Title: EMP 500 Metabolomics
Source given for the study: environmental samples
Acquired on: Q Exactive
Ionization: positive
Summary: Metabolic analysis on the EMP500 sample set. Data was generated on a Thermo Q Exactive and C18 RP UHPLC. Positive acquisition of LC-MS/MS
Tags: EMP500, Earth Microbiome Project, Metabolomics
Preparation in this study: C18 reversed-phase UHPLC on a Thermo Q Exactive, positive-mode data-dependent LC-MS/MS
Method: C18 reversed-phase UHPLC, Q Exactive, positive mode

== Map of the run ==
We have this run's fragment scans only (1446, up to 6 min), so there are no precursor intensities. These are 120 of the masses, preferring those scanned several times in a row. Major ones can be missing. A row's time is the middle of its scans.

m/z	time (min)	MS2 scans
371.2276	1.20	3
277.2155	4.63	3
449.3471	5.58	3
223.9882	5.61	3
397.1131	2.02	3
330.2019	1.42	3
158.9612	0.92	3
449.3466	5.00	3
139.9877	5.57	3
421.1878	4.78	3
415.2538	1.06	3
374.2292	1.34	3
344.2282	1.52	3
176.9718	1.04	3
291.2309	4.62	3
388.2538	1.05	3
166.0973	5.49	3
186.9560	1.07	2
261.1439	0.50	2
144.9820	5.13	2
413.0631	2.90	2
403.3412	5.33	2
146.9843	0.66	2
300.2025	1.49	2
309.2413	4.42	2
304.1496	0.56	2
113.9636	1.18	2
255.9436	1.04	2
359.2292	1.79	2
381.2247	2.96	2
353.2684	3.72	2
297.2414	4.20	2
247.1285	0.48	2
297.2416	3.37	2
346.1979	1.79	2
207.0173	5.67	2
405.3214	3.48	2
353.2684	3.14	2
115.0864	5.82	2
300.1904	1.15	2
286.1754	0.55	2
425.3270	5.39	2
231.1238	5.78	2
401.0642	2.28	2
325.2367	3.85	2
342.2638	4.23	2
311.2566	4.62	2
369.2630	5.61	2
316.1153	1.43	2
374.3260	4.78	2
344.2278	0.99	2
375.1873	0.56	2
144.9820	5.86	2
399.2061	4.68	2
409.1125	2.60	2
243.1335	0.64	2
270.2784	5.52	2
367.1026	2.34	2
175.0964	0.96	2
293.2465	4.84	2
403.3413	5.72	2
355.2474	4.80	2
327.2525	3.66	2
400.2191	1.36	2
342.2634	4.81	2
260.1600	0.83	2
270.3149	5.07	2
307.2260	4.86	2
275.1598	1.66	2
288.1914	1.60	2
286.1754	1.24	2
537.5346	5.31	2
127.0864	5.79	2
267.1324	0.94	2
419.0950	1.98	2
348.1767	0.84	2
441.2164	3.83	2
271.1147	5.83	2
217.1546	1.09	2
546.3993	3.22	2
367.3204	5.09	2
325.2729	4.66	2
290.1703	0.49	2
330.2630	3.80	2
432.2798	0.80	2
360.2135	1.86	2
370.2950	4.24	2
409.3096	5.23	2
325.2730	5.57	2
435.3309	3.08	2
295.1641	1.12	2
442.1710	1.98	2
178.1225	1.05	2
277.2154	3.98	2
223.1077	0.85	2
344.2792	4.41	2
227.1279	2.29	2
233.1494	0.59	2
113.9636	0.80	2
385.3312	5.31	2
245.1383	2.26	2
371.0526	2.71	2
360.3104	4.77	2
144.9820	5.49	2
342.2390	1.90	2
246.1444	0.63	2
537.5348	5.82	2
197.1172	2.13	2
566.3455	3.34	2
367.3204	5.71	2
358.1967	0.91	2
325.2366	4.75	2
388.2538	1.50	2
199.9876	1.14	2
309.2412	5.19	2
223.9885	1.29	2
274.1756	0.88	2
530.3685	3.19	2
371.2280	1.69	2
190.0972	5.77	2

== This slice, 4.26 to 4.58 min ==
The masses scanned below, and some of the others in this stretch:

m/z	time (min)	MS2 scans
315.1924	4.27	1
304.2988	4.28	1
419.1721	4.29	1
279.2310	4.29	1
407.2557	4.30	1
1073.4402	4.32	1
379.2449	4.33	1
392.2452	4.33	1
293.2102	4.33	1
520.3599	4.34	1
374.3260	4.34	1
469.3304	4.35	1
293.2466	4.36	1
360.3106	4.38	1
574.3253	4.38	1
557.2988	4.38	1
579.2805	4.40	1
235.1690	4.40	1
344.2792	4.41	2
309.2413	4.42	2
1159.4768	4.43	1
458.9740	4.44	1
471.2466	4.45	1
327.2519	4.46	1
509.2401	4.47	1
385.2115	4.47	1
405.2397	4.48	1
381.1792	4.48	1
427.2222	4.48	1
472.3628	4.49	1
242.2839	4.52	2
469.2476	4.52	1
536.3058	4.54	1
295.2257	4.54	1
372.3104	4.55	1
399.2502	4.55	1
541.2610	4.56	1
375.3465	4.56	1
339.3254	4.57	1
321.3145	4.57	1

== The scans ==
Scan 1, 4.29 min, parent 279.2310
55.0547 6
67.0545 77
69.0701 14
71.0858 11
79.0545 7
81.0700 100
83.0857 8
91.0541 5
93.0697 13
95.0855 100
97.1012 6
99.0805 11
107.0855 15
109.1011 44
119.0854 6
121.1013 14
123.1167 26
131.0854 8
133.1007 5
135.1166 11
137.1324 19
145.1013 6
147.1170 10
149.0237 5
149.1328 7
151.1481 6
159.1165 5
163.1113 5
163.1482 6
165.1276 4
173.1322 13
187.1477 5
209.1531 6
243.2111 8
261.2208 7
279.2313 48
Ion formula C18H31O2+; adduct and structure open. Estimated probability 1.00. Class: Fatty Acyls.
Peak formulas, by exact mass:
- m/z 55.0547 C4H7+
- m/z 67.0545 C5H7+
- m/z 69.0701 C5H9+
- m/z 71.0858 C5H11+
- m/z 79.0545 C6H7+
- m/z 81.0700 C6H9+
- m/z 83.0857 C6H11+
- m/z 91.0541 C7H7+
- m/z 93.0697 C7H9+
- m/z 95.0855 C7H11+
- m/z 97.1012 C7H13+
- m/z 99.0805 C6H11O+
- m/z 107.0855 C8H11+
- m/z 109.1011 C8H13+
- m/z 119.0854 C9H11+
- m/z 121.1013 C9H13+
- m/z 123.1167 C9H15+
- m/z 131.0854 C10H11+
- m/z 133.1007 C10H13+
- m/z 135.1166 C10H15+
- m/z 137.1324 C10H17+
- m/z 145.1013 C11H13+
- m/z 147.1170 C11H15+
- m/z 149.1328 C11H17+
- m/z 151.1481 C11H19+
- m/z 163.1113 C11H15O+
- m/z 163.1482 C12H19+
- m/z 165.1276 C11H17O+
- m/z 209.1531 C13H21O2+ (loss of C5H10)
- m/z 243.2111 C18H27+ (loss of 2 H2O)
- m/z 261.2208 C18H29O+ (loss of H2O)
- m/z 279.2313 precursor

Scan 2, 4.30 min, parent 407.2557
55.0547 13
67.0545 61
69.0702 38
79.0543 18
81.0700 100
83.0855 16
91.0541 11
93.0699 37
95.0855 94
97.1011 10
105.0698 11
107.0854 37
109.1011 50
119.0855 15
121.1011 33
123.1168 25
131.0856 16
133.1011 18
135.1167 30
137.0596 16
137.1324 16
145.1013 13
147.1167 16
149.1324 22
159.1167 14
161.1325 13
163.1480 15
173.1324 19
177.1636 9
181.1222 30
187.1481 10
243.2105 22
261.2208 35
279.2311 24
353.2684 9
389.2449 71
Best ion formula, uncertain: C27H35O3+. This ion alone may not settle the call. Estimated probability 0.55.
Peak formulas, by exact mass:
- m/z 55.0547 C4H7+
- m/z 67.0545 C5H7+
- m/z 69.0702 C5H9+
- m/z 79.0543 C6H7+
- m/z 81.0700 C6H9+
- m/z 83.0855 C6H11+
- m/z 91.0541 C7H7+
- m/z 93.0699 C7H9+
- m/z 95.0855 C7H11+
- m/z 97.1011 C7H13+
- m/z 105.0698 C8H9+
- m/z 107.0854 C8H11+
- m/z 109.1011 C8H13+
- m/z 119.0855 C9H11+
- m/z 121.1011 C9H13+
- m/z 123.1168 C9H15+
- m/z 131.0856 C10H11+
- m/z 133.1011 C10H13+
- m/z 135.1167 C10H15+
- m/z 137.0596 C8H9O2+
- m/z 137.1324 C10H17+
- m/z 145.1013 C11H13+
- m/z 147.1167 C11H15+
- m/z 149.1324 C11H17+
- m/z 159.1167 C12H15+
- m/z 161.1325 C12H17+
- m/z 163.1480 C12H19+
- m/z 173.1324 C13H17+
- m/z 177.1636 C13H21+
- m/z 181.1222 C11H17O2+
- m/z 187.1481 C14H19+
- m/z 243.2105 C18H27+
- m/z 261.2208 C18H29O+

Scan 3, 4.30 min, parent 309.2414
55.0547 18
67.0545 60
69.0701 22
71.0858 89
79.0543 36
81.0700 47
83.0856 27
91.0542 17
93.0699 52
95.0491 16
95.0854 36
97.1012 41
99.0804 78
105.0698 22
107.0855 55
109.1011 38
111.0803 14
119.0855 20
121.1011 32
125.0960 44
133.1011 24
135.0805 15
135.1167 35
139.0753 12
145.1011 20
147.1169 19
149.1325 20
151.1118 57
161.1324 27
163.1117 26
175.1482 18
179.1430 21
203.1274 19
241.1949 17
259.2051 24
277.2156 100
Ion formula C19H33O3+; adduct and structure open. Estimated probability 1.00. Class: Fatty Acyls.
Peak formulas, by exact mass:
- m/z 55.0547 C4H7+
- m/z 67.0545 C5H7+
- m/z 69.0701 C5H9+
- m/z 71.0858 C5H11+
- m/z 79.0543 C6H7+
- m/z 81.0700 C6H9+
- m/z 83.0856 C6H11+
- m/z 91.0542 C7H7+
- m/z 93.0699 C7H9+
- m/z 95.0491 C6H7O+
- m/z 95.0854 C7H11+
- m/z 97.1012 C7H13+
- m/z 99.0804 C6H11O+
- m/z 105.0698 C8H9+
- m/z 107.0855 C8H11+
- m/z 109.1011 C8H13+
- m/z 111.0803 C7H11O+
- m/z 119.0855 C9H11+
- m/z 121.1011 C9H13+
- m/z 125.0960 C8H13O+
- m/z 133.1011 C10H13+
- m/z 135.0805 C9H11O+
- m/z 135.1167 C10H15+
- m/z 139.0753 C8H11O2+
- m/z 145.1011 C11H13+
- m/z 147.1169 C11H15+
- m/z 149.1325 C11H17+
- m/z 151.1118 C10H15O+
- m/z 161.1324 C12H17+
- m/z 163.1117 C11H15O+
- m/z 175.1482 C13H19+
- m/z 179.1430 C12H19O+
- m/z 241.1949 C18H25+
- m/z 259.2051 C18H27O+
- m/z 277.2156 C18H29O2+ (loss of CH4O)

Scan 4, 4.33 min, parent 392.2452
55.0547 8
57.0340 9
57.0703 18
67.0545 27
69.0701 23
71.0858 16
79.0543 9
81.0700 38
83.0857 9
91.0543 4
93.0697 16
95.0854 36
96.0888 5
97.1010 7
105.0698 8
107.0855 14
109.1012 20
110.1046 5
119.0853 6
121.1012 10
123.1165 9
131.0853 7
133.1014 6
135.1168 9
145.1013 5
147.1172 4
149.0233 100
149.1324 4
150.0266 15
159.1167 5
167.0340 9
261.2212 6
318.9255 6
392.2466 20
Ranked ion formulas (unconfirmed): C19H38NO5S+ 0.84. If right, neutral C19H37NO5S, [M+H]+. Under C19H38NO5S+: assigned product ions: 261.2212 C18H29O+, 167.0340 C8H7O4+, 159.1167 C12H15+, 149.1324 C11H17+, 149.0233 C8H5O3+, 147.1172 C11H15+, 145.1013 C11H13+, 135.1168 C10H15+, 133.1014 C10H13+, 131.0853 C10H11+, 123.1165 C9H15+, 121.1012 C9H13+, 119.0853 C9H11+, 109.1012 C8H13+, 107.0855 C8H11+, 105.0698 C8H9+, 97.1010 C7H13+, 95.0854 C7H11+, 93.0697 C7H9+, 91.0543 C7H7+, 83.0857 C6H11+, 81.0700 C6H9+, 79.0543 C6H7+, 71.0858 C5H11+, 69.0701 C5H9+, 67.0545 C5H7+, 57.0703 C4H9+, 57.0340 C3H5O+, 55.0547 C4H7+.

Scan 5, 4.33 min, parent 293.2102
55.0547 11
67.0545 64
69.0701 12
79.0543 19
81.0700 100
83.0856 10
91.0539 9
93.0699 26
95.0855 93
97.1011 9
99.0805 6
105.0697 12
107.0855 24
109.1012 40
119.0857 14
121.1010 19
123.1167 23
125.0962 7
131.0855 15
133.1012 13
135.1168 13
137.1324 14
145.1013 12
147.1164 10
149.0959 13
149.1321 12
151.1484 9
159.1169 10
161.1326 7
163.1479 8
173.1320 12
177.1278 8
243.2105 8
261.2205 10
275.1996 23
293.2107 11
Ion formula C18H29O3+; adduct and structure open. Estimated probability 1.00. Class: Fatty Acyls.
Peak formulas, by exact mass:
- m/z 55.0547 C4H7+
- m/z 67.0545 C5H7+
- m/z 69.0701 C5H9+
- m/z 79.0543 C6H7+
- m/z 81.0700 C6H9+
- m/z 83.0856 C6H11+
- m/z 91.0539 C7H7+
- m/z 93.0699 C7H9+
- m/z 95.0855 C7H11+
- m/z 97.1011 C7H13+
- m/z 99.0805 C6H11O+
- m/z 105.0697 C8H9+
- m/z 107.0855 C8H11+
- m/z 109.1012 C8H13+
- m/z 119.0857 C9H11+
- m/z 121.1010 C9H13+
- m/z 123.1167 C9H15+
- m/z 125.0962 C8H13O+
- m/z 131.0855 C10H11+
- m/z 133.1012 C10H13+
- m/z 135.1168 C10H15+
- m/z 137.1324 C10H17+
- m/z 145.1013 C11H13+
- m/z 147.1164 C11H15+
- m/z 149.0959 C10H13O+
- m/z 149.1321 C11H17+
- m/z 151.1484 C11H19+
- m/z 159.1169 C12H15+
- m/z 161.1326 C12H17+
- m/z 163.1479 C12H19+
- m/z 173.1320 C13H17+
- m/z 177.1278 C12H17O+
- m/z 275.1996 C18H27O2+ (loss of H2O)
- m/z 293.2107 precursor

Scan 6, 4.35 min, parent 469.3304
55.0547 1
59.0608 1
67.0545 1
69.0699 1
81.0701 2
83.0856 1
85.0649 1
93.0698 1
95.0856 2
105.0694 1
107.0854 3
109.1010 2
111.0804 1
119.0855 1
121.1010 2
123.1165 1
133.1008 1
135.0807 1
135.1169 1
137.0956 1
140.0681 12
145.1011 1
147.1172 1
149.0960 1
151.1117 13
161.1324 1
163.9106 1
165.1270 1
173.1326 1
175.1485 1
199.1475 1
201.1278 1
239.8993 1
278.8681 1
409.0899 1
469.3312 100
Likely 3-oxoglycyrrhetinic acid, CC1(C(=O)O)CCC2(C)CCC3(C)C(=CC(=O)C4C5(C)CCC(=O)C(C)(C)C5CCC43C)C2C1 (C30H44O4, [M+H]+). Estimated probability 0.78.
Peak formulas, by exact mass:
- m/z 55.0547 C4H7+
- m/z 67.0545 C5H7+
- m/z 69.0699 C5H9+
- m/z 81.0701 C6H9+
- m/z 83.0856 C6H11+
- m/z 85.0649 C5H9O+
- m/z 93.0698 C7H9+
- m/z 95.0856 C7H11+
- m/z 105.0694 C8H9+
- m/z 107.0854 C8H11+
- m/z 109.1010 C8H13+
- m/z 111.0804 C7H11O+
- m/z 119.0855 C9H11+
- m/z 121.1010 C9H13+
- m/z 123.1165 C9H15+
- m/z 133.1008 C10H13+
- m/z 135.0807 C9H11O+
- m/z 135.1169 C10H15+
- m/z 137.0956 C9H13O+
- m/z 145.1011 C11H13+
- m/z 147.1172 C11H15+
- m/z 149.0960 C10H13O+
- m/z 151.1117 C10H15O+
- m/z 161.1324 C12H17+
- m/z 165.1270 C11H17O+
- m/z 173.1326 C13H17+
- m/z 175.1485 C13H19+
- m/z 199.1475 C15H19+
- m/z 201.1278 C14H17O+
- m/z 469.3312 precursor
Chance of each structure for C30H44O4 [M+H]+:
- 3-oxoglycyrrhetinic acid, CC1(C(=O)O)CCC2(C)CCC3(C)C(=CC(=O)C4C5(C)CCC(=O)C(C)(C)C5CCC43C)C2C1 (0.78)
- none of these (0.22)

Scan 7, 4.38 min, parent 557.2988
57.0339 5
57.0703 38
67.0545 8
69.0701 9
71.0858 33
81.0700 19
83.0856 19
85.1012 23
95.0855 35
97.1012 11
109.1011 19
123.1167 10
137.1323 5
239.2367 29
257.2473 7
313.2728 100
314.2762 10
Likely the lipid SQMG 16:0 (C25H48O11S, [M+H]+). Estimated probability 0.73.
Peak formulas, by exact mass:
- m/z 57.0339 C3H5O+
- m/z 57.0703 C4H9+
- m/z 67.0545 C5H7+
- m/z 69.0701 C5H9+
- m/z 71.0858 C5H11+
- m/z 81.0700 C6H9+
- m/z 83.0856 C6H11+
- m/z 85.1012 C6H13+
- m/z 95.0855 C7H11+
- m/z 97.1012 C7H13+
- m/z 109.1011 C8H13+
- m/z 123.1167 C9H15+
- m/z 137.1323 C10H17+
- m/z 239.2367 C16H31O+
- m/z 257.2473 C16H33O2+
- m/z 313.2728 C19H37O3+

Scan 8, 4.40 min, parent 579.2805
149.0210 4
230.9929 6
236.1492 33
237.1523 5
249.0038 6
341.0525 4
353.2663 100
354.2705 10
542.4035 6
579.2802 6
Appears at about the same time as scan 7, and the two masses fit one molecule, C25H48O11S, as [M+H]+ there and [M+Na]+ here. Likely the lipid SQMG 16:0 (C25H48O11S, [M+Na]+). Estimated probability 0.71.
Peak formulas, by exact mass:
- m/z 353.2663 C19H38NaO4+
- m/z 579.2802 precursor

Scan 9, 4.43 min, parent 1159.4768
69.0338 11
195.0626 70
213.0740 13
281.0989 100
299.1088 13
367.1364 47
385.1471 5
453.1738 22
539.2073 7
Ion C52H80NaO27+, likely [M+Na]+ of C52H80O27; structure open. Estimated probability 0.80.
Peak formulas, by exact mass:
- m/z 69.0338 C4H5O+
- m/z 195.0626 C8H12NaO4+
- m/z 213.0740 C8H14NaO5+
- m/z 281.0989 C12H18NaO6+
- m/z 299.1088 C12H20NaO7+
- m/z 367.1364 C16H24NaO8+
Chance of each structure for C52H80O27 [M+Na]+:
- CC(O)CC(=O)OC(C)CC(=O)OC(C)CC(=O)OC(C)CC(=O)OC(C)CC(=O)OC(C)CC(=O)OC(C)CC(=O)OC(C)CC(=O)OC(C)CC(=O)OC(C)CC(=O)OC(C)CC(=O)OC(C)CC(=O)OC(C)CC(=O)O (in silico) (0.18)
- none of these (0.82)

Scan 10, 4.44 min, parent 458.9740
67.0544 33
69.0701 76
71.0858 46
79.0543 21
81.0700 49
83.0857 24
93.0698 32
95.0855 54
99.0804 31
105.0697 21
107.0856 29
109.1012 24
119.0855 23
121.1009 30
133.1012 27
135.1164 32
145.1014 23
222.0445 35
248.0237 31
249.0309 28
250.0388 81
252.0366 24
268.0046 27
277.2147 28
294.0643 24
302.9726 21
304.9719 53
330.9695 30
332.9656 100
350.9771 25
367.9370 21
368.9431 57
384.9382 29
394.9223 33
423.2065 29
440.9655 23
Losses from the precursor: H2O to 440.9655. By mass alone: 145.1014 C11H13+, 135.1164 C10H15+, 133.1012 C10H13+, 121.1009 C9H13+, 119.0855 C9H11+, 109.1012 C8H13+, 107.0856 C8H11+, 105.0697 C8H9+, 95.0855 C7H11+, 93.0698 C7H9+, 83.0857 C6H11+, 81.0700 C6H9+, 79.0543 C6H7+, 71.0858 C5H11+, 69.0701 C5H9+, 67.0544 C5H7+.

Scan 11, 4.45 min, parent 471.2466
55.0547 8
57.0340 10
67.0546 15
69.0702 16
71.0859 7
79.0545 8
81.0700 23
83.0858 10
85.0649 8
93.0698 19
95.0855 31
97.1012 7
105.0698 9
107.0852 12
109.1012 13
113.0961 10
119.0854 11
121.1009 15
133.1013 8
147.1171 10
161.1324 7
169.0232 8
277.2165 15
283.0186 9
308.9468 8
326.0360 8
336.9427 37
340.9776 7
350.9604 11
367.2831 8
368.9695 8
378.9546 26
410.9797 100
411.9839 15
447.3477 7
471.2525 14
By mass alone: 161.1324 C12H17+, 147.1171 C11H15+, 133.1013 C10H13+, 121.1009 C9H13+, 119.0854 C9H11+, 109.1012 C8H13+, 107.0852 C8H11+, 105.0698 C8H9+, 97.1012 C7H13+, 95.0855 C7H11+, 93.0698 C7H9+, 85.0649 C5H9O+, 83.0858 C6H11+, 81.0700 C6H9+, 79.0545 C6H7+, 71.0859 C5H11+, 69.0702 C5H9+, 67.0546 C5H7+, 57.0340 C3H5O+, 55.0547 C4H7+.

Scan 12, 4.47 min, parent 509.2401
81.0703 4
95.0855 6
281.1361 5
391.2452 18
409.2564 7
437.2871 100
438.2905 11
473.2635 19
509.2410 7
Losses from the precursor: HCl to 473.2635. By mass alone: 95.0855 C7H11+.

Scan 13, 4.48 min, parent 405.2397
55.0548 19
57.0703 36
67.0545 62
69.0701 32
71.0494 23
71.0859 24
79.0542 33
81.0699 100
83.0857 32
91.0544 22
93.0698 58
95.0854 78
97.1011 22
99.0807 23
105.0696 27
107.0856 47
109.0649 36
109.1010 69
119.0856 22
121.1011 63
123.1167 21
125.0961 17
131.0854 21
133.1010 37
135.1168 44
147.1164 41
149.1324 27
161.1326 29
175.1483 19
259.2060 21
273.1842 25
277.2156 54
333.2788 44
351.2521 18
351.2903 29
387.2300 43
Losses from the precursor: H2O to 387.2300. Ranked ion formulas (unconfirmed): C27H33O3+ 0.60; C25H34NaO3+ 0.09. Under C27H33O3+: peaks explained: 387.2300 C27H31O2+, 273.1842 C18H25O2+, 259.2060 C18H27O+, 175.1483 C13H19+, 161.1326 C12H17+, 149.1324 C11H17+, 147.1164 C11H15+, 135.1168 C10H15+, 133.1010 C10H13+, 131.0854 C10H11+, 125.0961 C8H13O+, 123.1167 C9H15+, 121.1011 C9H13+, 119.0856 C9H11+, 109.1010 C8H13+, 109.0649 C7H9O+, 107.0856 C8H11+, 105.0696 C8H9+, 99.0807 C6H11O+, 97.1011 C7H13+, 95.0854 C7H11+, 93.0698 C7H9+, 91.0544 C7H7+, 83.0857 C6H11+, 81.0699 C6H9+, 79.0542 C6H7+, 71.0859 C5H11+, 71.0494 C4H7O+, 69.0701 C5H9+, 67.0545 C5H7+, 57.0703 C4H9+, 55.0548 C4H7+. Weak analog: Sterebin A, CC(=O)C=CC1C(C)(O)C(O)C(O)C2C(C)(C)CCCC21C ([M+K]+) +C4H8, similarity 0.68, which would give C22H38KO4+.

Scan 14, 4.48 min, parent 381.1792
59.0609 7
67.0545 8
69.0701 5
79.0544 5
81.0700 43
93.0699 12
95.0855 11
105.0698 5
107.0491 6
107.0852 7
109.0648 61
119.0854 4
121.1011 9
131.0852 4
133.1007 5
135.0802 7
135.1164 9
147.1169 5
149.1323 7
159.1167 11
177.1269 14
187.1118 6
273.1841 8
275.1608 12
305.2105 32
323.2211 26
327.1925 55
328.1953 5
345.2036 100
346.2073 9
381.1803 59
Ion C19H31ClNaO4+, likely [M+Na]+ of C19H31ClO4; structure open. Estimated probability 0.95.
Peak formulas, by exact mass:
- m/z 67.0545 C5H7+
- m/z 69.0701 C5H9+
- m/z 79.0544 C6H7+
- m/z 81.0700 C6H9+
- m/z 93.0699 C7H9+
- m/z 95.0855 C7H11+
- m/z 105.0698 C8H9+
- m/z 107.0491 C7H7O+
- m/z 107.0852 C8H11+
- m/z 109.0648 C7H9O+
- m/z 119.0854 C9H11+
- m/z 121.1011 C9H13+
- m/z 131.0852 C10H11+
- m/z 133.1007 C10H13+
- m/z 135.0802 C9H11O+
- m/z 135.1164 C10H15+
- m/z 147.1169 C11H15+
- m/z 149.1323 C11H17+
- m/z 159.1167 C12H15+
- m/z 177.1269 C12H17O+
- m/z 187.1118 C13H15O+
- m/z 273.1841 C18H25O2+
- m/z 275.1608 C15H24NaO3+
- m/z 305.2105 C19H29O3+
- m/z 323.2211 C19H31O4+ (loss of ClNa)
- m/z 345.2036 C19H30NaO4+ (loss of HCl)
- m/z 381.1803 precursor

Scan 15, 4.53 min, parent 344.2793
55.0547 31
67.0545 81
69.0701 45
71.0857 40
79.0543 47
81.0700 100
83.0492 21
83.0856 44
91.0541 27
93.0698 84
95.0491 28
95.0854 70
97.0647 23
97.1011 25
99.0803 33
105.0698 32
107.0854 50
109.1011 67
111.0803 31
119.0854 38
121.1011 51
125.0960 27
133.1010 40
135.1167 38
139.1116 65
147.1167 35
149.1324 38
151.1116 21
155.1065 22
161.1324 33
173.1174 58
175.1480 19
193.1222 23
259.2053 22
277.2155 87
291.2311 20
Ion formula C19H38NO4+; adduct and structure open. Estimated probability 1.00. Class: Fatty Acyls.
Peak formulas, by exact mass:
- m/z 55.0547 C4H7+
- m/z 67.0545 C5H7+
- m/z 69.0701 C5H9+
- m/z 71.0857 C5H11+
- m/z 79.0543 C6H7+
- m/z 81.0700 C6H9+
- m/z 83.0492 C5H7O+
- m/z 83.0856 C6H11+
- m/z 91.0541 C7H7+
- m/z 93.0698 C7H9+
- m/z 95.0491 C6H7O+
- m/z 95.0854 C7H11+
- m/z 97.0647 C6H9O+
- m/z 97.1011 C7H13+
- m/z 99.0803 C6H11O+
- m/z 105.0698 C8H9+
- m/z 107.0854 C8H11+
- m/z 109.1011 C8H13+
- m/z 111.0803 C7H11O+
- m/z 119.0854 C9H11+
- m/z 121.1011 C9H13+
- m/z 125.0960 C8H13O+
- m/z 133.1010 C10H13+
- m/z 135.1167 C10H15+
- m/z 139.1116 C9H15O+
- m/z 147.1167 C11H15+
- m/z 149.1324 C11H17+
- m/z 151.1116 C10H15O+
- m/z 155.1065 C9H15O2+
- m/z 161.1324 C12H17+
- m/z 173.1174 C9H17O3+
- m/z 175.1480 C13H19+
- m/z 259.2053 C18H27O+
- m/z 277.2155 C18H29O2+
- m/z 291.2311 C19H31O2+ (loss of 2 H2O + NH3)

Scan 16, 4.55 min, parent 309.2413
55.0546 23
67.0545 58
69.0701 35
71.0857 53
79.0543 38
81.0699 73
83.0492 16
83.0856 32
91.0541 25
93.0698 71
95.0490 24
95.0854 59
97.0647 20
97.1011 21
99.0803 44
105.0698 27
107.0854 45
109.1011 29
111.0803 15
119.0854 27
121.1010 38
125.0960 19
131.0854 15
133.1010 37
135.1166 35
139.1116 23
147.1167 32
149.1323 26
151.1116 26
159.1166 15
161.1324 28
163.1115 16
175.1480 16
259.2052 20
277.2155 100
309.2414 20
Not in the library, but it fragments like FA 18:3;O offset by +14.0157 = +CH2. 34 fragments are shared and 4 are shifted. That gives C19H32O3 ([M+H]+). Probably one more CH2 (methylated form or homolog); the site is not known. The formula is firmer than the structure.
Peak formulas, by exact mass:
- m/z 55.0546 C4H7+
- m/z 67.0545 C5H7+
- m/z 69.0701 C5H9+
- m/z 71.0857 C5H11+
- m/z 79.0543 C6H7+
- m/z 81.0699 C6H9+
- m/z 83.0492 C5H7O+
- m/z 83.0856 C6H11+
- m/z 91.0541 C7H7+
- m/z 93.0698 C7H9+
- m/z 95.0490 C6H7O+
- m/z 95.0854 C7H11+
- m/z 97.0647 C6H9O+
- m/z 97.1011 C7H13+
- m/z 99.0803 C6H11O+
- m/z 105.0698 C8H9+
- m/z 107.0854 C8H11+
- m/z 109.1011 C8H13+
- m/z 111.0803 C7H11O+
- m/z 119.0854 C9H11+
- m/z 121.1010 C9H13+
- m/z 125.0960 C8H13O+
- m/z 131.0854 C10H11+
- m/z 133.1010 C10H13+
- m/z 135.1166 C10H15+
- m/z 139.1116 C9H15O+
- m/z 147.1167 C11H15+
- m/z 149.1323 C11H17+
- m/z 151.1116 C10H15O+
- m/z 159.1166 C12H15+
- m/z 161.1324 C12H17+
- m/z 163.1115 C11H15O+
- m/z 175.1480 C13H19+
- m/z 277.2155 C18H29O2+ (loss of CH4O)
- m/z 309.2414 precursor

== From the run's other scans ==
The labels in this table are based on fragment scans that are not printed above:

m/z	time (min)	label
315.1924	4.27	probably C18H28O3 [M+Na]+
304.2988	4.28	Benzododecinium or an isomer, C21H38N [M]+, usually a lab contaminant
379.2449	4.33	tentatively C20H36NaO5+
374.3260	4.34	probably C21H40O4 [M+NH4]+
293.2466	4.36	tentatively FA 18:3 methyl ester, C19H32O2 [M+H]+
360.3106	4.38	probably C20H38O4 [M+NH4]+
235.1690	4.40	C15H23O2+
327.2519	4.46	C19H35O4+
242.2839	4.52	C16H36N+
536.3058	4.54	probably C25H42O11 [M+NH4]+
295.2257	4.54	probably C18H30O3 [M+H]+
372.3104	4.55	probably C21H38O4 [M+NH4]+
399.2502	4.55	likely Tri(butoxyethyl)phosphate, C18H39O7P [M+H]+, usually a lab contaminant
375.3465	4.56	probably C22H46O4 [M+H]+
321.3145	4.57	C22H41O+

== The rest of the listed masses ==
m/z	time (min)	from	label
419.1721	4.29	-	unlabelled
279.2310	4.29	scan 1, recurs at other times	C18H31O2+ (perhaps background, or a peak's tail)
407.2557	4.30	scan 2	tentatively C27H35O3+
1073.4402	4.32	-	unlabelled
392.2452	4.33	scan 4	unlabelled
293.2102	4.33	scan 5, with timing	probably [M+H]+ of the molecule that gives 315.1924 (C18H28O3)
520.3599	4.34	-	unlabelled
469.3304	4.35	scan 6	likely 3-oxoglycyrrhetinic acid, C30H44O4 [M+H]+
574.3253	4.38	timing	probably [M+NH4]+ of the molecule that gives 557.2988 (likely SQMG 16:0)
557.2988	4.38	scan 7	likely SQMG 16:0, C25H48O11S [M+H]+
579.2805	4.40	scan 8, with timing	probably [M+Na]+ of the molecule that gives 557.2988 (likely SQMG 16:0)
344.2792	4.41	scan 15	C19H38NO4+
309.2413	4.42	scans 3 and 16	probably C19H32O3 [M+H]+
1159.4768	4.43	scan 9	probably C52H80O27 [M+Na]+
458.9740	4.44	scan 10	unlabelled
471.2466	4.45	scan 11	unlabelled
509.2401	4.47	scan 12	unlabelled
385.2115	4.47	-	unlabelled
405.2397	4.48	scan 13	unlabelled
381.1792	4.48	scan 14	probably C19H31ClO4 [M+Na]+
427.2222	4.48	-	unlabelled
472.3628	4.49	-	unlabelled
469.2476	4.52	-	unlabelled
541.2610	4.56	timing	probably [M+Na]+ of the molecule that gives 536.3058 (C25H42O11)
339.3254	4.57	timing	probably [M+H-2H2O]+ of the molecule that gives 375.3465 (C22H46O4)

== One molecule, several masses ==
- At 4.27 min, 2 masses probably come from one molecule, C18H28O3: 315.1924 [M+Na]+ and 293.2102 [M+H]+.
- At 4.38 min, 3 masses probably come from one molecule, likely SQMG 16:0 (C25H48O11S): 557.2988 [M+H]+, 579.2805 [M+Na]+ and 574.3253 [M+NH4]+.
- At 4.54 min, 2 masses probably come from one molecule, C25H42O11: 536.3058 [M+NH4]+ and 541.2610 [M+Na]+.
- At 4.56 min, 2 masses probably come from one molecule, C22H46O4: 375.3465 [M+H]+ and 339.3254 [M+H-2H2O]+.